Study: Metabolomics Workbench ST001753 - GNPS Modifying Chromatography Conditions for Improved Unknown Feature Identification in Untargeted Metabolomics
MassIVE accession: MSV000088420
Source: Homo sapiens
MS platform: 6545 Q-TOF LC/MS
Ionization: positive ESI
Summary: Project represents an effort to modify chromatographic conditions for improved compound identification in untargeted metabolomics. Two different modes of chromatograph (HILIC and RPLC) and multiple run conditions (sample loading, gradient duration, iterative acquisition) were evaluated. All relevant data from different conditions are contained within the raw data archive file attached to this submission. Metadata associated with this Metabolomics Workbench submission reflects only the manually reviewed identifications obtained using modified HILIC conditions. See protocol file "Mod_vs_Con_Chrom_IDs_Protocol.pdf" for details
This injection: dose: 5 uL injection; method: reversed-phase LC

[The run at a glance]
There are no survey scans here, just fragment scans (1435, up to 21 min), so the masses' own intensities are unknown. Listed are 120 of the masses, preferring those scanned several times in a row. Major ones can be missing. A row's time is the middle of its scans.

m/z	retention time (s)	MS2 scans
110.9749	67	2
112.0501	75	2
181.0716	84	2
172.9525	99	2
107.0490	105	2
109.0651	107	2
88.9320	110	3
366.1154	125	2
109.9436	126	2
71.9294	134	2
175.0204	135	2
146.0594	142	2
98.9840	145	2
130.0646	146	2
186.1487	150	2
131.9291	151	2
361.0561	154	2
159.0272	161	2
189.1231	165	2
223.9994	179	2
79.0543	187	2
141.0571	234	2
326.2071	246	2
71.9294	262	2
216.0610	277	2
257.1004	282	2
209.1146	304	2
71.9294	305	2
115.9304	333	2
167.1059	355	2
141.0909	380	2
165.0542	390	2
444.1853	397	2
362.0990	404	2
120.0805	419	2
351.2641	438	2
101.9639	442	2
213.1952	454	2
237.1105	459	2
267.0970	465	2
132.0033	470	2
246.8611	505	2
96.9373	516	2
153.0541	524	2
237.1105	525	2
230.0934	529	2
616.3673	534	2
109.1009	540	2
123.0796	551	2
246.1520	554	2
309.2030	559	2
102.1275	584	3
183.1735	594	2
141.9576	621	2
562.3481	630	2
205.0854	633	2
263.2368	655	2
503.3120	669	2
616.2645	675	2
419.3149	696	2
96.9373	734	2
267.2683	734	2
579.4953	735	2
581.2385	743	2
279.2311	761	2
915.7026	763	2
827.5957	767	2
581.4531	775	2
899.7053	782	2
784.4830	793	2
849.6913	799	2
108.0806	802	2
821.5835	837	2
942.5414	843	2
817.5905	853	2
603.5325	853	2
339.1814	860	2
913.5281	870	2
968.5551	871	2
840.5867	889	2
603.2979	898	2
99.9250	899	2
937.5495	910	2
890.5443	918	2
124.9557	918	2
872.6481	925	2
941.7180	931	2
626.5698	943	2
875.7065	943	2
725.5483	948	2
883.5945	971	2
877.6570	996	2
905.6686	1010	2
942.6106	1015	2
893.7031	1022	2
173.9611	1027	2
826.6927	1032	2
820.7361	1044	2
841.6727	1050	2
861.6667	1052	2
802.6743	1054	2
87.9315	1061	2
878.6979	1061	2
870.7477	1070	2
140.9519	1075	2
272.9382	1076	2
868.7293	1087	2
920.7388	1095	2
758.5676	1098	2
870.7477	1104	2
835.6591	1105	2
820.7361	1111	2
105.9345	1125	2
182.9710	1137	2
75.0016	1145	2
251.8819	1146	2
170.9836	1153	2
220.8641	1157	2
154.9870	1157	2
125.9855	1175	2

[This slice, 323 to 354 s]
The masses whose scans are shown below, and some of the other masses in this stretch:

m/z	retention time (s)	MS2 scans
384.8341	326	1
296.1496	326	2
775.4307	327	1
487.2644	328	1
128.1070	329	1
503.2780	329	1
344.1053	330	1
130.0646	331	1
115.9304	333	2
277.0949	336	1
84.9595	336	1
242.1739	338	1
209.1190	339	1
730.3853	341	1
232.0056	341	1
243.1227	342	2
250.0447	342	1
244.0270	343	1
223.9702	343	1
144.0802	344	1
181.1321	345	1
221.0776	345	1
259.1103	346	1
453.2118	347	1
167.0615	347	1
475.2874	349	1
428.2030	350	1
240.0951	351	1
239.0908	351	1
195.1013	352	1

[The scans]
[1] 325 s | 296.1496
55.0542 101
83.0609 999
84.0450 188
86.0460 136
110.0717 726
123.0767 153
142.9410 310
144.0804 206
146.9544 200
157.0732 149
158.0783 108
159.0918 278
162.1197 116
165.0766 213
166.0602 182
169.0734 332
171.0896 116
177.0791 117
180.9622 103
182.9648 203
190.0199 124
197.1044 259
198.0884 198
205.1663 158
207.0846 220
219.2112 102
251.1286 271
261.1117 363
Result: Losses from the precursor: H2O + NH3 to 261.1117, CH3NO to 251.1286. Low-mass fragments fit 144.0804 C10H10N+, 84.0450 C4H6NO+, 83.0609 C4H7N2+, 55.0542 C4H7+. Commonly read as 84.0450 (glutamate or glutamine fragment), though other structures fit. No formula scored well. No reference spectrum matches.

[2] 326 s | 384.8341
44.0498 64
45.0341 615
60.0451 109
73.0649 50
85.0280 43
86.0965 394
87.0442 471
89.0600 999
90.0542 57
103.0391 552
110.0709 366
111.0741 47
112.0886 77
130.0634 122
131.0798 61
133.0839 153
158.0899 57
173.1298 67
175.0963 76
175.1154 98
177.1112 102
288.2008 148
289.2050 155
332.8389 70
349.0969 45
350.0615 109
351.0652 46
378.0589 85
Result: Low-mass fragments fit 103.0391 C4H7O3+, 90.0542 C3H8NO2+, 89.0600 C4H9O2+, 87.0442 C4H7O2+, 86.0965 C5H12N+, 60.0451 C2H6NO+, 45.0341 C2H5O+, 44.0498 C2H6N+. Commonly read as 89.0600 (polyethylene glycol unit), 86.0965 (leucine or isoleucine immonium), though other structures fit. No formula scored well. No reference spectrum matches.

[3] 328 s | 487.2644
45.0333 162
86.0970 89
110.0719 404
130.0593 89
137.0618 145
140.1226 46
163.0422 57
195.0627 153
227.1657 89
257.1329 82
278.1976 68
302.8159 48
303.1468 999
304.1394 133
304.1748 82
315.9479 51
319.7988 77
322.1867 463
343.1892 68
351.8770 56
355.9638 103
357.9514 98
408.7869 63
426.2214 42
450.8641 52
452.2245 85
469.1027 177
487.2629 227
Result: Low-mass fragments fit 86.0970 C5H12N+, 45.0333 C2H5O+. No formula scored well. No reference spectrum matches.

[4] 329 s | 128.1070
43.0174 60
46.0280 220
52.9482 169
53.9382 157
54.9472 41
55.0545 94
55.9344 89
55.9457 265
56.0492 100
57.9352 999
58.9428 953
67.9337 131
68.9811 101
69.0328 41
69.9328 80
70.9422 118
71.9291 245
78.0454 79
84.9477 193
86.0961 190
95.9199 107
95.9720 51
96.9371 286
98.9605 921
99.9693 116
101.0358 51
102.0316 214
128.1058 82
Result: Ion formula probably C7H14NO+. Much of the strong signal is not assigned to this ion.

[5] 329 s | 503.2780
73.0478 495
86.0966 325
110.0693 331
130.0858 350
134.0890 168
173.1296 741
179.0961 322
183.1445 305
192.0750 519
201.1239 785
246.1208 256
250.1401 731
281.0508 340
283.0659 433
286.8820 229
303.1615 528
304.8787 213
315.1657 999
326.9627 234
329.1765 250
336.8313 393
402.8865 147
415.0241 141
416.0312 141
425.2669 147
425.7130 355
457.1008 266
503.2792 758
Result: Low-mass fragments fit 86.0966 C5H12N+. Commonly read as 86.0966 (leucine or isoleucine immonium), though other structures fit. No formula scored well. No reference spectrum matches.

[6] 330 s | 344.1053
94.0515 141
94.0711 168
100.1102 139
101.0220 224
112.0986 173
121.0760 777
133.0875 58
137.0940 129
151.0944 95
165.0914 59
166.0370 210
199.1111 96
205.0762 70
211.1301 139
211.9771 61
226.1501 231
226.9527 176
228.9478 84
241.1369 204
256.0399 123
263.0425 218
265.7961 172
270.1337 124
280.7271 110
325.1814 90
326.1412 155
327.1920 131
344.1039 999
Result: Likely N-desmethylrosiglitazone, O=C1NC(=O)C(Cc2ccc(OCCNc3ccccn3)cc2)S1 (C17H17N3O3S, [M+H]+).

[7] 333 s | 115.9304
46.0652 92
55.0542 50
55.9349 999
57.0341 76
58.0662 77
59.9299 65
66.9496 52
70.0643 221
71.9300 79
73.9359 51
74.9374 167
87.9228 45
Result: Reads as inorganic or metal-containing ion. (p = 0.80)

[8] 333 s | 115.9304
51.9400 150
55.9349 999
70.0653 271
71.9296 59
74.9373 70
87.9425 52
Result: Reads as inorganic or metal-containing ion. (p = 0.80)

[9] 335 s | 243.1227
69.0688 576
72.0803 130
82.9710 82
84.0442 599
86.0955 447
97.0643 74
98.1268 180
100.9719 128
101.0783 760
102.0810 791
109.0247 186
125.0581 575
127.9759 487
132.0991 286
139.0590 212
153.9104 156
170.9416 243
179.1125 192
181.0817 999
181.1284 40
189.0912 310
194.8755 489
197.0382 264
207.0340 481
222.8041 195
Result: Losses from the precursor: 3 H2O to 189.0912. Low-mass fragments fit 84.0442 C4H6NO+, 72.0803 C4H10N+, 69.0688 C5H9+. Commonly read as 84.0442 (glutamate or glutamine fragment), though other structures fit. No formula scored well. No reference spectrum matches.

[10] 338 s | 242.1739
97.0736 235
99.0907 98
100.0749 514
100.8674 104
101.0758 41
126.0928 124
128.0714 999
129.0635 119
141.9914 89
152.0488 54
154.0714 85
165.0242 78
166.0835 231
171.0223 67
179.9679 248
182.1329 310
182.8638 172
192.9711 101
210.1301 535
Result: Low-mass fragments fit 128.0714 C6H10NO2+. No formula scored well. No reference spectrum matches.

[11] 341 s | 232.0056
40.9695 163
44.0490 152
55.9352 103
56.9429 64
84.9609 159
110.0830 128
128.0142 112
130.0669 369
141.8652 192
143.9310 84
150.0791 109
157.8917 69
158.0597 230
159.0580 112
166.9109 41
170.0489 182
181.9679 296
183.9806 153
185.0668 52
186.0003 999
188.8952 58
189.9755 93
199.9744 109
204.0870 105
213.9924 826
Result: Losses from the precursor: CH2O2 to 186.0003. No formula scored well. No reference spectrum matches.

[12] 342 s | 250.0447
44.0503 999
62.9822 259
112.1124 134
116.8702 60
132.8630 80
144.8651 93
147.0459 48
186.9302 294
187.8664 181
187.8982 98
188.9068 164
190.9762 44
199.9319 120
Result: Low-mass fragments fit 44.0503 C2H6N+. No formula scored well. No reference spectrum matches.

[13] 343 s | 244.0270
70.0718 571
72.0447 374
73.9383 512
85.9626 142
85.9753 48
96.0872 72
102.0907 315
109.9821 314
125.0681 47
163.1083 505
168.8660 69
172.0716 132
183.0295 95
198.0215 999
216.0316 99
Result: Losses from the precursor: CH2O2 to 198.0215. Low-mass fragments fit 72.0447 C3H6NO+. No formula scored well. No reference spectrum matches.

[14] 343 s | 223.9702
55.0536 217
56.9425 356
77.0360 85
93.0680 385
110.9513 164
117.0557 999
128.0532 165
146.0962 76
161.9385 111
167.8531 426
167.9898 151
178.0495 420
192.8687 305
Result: No formula scored well. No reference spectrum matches.

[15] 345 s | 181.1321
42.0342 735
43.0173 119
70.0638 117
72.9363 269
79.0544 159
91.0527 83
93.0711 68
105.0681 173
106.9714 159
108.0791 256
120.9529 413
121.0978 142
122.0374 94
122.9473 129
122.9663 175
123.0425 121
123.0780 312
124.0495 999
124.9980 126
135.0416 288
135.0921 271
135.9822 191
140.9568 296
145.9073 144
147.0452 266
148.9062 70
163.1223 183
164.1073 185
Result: Ion formula probably C10H17N2O+. The call may need more than this one scan. Much of the strong signal is not assigned to this ion.

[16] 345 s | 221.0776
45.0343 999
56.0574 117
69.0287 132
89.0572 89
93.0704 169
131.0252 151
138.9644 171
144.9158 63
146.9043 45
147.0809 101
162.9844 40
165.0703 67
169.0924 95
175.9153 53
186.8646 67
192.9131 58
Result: Low-mass fragments fit 93.0704 C7H9+, 45.0343 C2H5O+. No formula scored well. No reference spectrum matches.

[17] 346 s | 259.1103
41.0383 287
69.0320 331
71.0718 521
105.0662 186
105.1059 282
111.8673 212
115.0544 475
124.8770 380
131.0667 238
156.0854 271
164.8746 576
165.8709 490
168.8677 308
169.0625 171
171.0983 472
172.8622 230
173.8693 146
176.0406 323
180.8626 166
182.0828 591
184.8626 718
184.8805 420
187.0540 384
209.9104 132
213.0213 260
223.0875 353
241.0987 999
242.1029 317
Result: Losses from the precursor: H2O to 241.0987, 2 H2O to 223.0875. Low-mass fragments fit 115.0544 C9H7+, 41.0383 C3H5+. No formula scored well. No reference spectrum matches.

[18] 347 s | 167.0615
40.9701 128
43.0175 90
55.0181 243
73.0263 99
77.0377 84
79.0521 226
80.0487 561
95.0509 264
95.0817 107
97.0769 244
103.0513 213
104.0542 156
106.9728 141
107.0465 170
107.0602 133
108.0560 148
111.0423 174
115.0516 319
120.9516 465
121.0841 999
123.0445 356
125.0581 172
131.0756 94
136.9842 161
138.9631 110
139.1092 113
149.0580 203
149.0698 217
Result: No formula scored well. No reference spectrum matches.

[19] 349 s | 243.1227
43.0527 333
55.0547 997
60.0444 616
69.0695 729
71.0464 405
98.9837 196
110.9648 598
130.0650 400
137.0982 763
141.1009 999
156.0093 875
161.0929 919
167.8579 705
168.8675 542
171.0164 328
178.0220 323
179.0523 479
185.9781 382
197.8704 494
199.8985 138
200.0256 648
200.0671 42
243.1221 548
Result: Low-mass fragments fit 130.0650 C9H8N+, 69.0695 C5H9+, 60.0444 C2H6NO+, 55.0547 C4H7+. Commonly read as 130.0650 (indole methylene), though other structures fit. No formula scored well. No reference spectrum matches.

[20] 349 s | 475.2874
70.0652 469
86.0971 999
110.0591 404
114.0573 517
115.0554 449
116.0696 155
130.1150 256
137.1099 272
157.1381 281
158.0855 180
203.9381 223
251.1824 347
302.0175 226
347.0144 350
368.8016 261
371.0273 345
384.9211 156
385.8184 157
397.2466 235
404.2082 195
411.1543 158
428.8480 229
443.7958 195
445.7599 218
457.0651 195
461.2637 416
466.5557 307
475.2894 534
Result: Low-mass fragments fit 116.0696 C5H10NO2+, 86.0971 C5H12N+, 70.0652 C4H8N+. Commonly read as 86.0971 (leucine or isoleucine immonium), 70.0652 (proline immonium), though other structures fit. No formula scored well. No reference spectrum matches.

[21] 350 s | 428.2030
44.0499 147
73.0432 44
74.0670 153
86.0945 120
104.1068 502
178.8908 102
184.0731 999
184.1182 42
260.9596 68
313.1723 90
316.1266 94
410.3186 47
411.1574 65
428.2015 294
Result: A weak lead: LPC 9:1;O2, C17H34NO9P, [M+H]+. (p = 0.57).
Fragment ions:
- 428.2015 = C17H35NO9P+ precursor
- 184.0731 = C5H15NO4P+
- 104.1068 = C5H14NO+
- 44.0499 = C2H6N+

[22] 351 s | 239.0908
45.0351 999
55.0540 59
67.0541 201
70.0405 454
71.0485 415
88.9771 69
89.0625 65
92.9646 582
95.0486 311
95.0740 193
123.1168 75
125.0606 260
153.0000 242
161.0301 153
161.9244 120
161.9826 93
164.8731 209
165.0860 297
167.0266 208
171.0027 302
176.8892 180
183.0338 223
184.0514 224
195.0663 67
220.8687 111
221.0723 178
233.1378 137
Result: Low-mass fragments fit 125.0606 C7H9O2+, 67.0541 C5H7+, 55.0540 C4H7+. No formula scored well. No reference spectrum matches.

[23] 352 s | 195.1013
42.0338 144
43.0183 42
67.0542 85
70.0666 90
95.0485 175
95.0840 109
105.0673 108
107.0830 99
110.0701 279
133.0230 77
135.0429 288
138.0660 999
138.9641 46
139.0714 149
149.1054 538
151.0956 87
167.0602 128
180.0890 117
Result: Ion formula probably C11H15O3+. Much of the strong signal is not assigned to this ion.

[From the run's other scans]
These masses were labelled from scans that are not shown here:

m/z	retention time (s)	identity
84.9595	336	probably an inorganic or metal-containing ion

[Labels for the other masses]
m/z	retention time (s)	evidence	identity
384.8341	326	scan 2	unassigned
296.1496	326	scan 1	unassigned
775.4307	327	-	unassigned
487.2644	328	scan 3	unassigned
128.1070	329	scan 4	tentatively C7H14NO+ (the spectrum may be mixed)
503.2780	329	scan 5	unassigned
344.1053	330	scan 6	likely N-desmethylrosiglitazone, C17H17N3O3S [M+H]+
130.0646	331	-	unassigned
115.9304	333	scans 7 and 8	probably an inorganic or metal-containing ion
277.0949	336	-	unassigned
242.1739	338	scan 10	unassigned
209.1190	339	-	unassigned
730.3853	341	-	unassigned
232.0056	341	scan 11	unassigned
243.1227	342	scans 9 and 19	unassigned
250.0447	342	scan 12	unassigned
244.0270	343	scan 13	unassigned
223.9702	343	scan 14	unassigned
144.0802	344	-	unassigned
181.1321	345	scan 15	tentatively C10H17N2O+ (the spectrum may be mixed)
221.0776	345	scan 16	unassigned
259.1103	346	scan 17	unassigned
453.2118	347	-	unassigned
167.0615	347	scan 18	unassigned
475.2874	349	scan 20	unassigned
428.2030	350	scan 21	tentatively LPC 9:1;O2, C17H34NO9P [M+H]+
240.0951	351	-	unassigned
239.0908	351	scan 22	unassigned
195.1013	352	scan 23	tentatively C11H15O3+ (the spectrum may be mixed)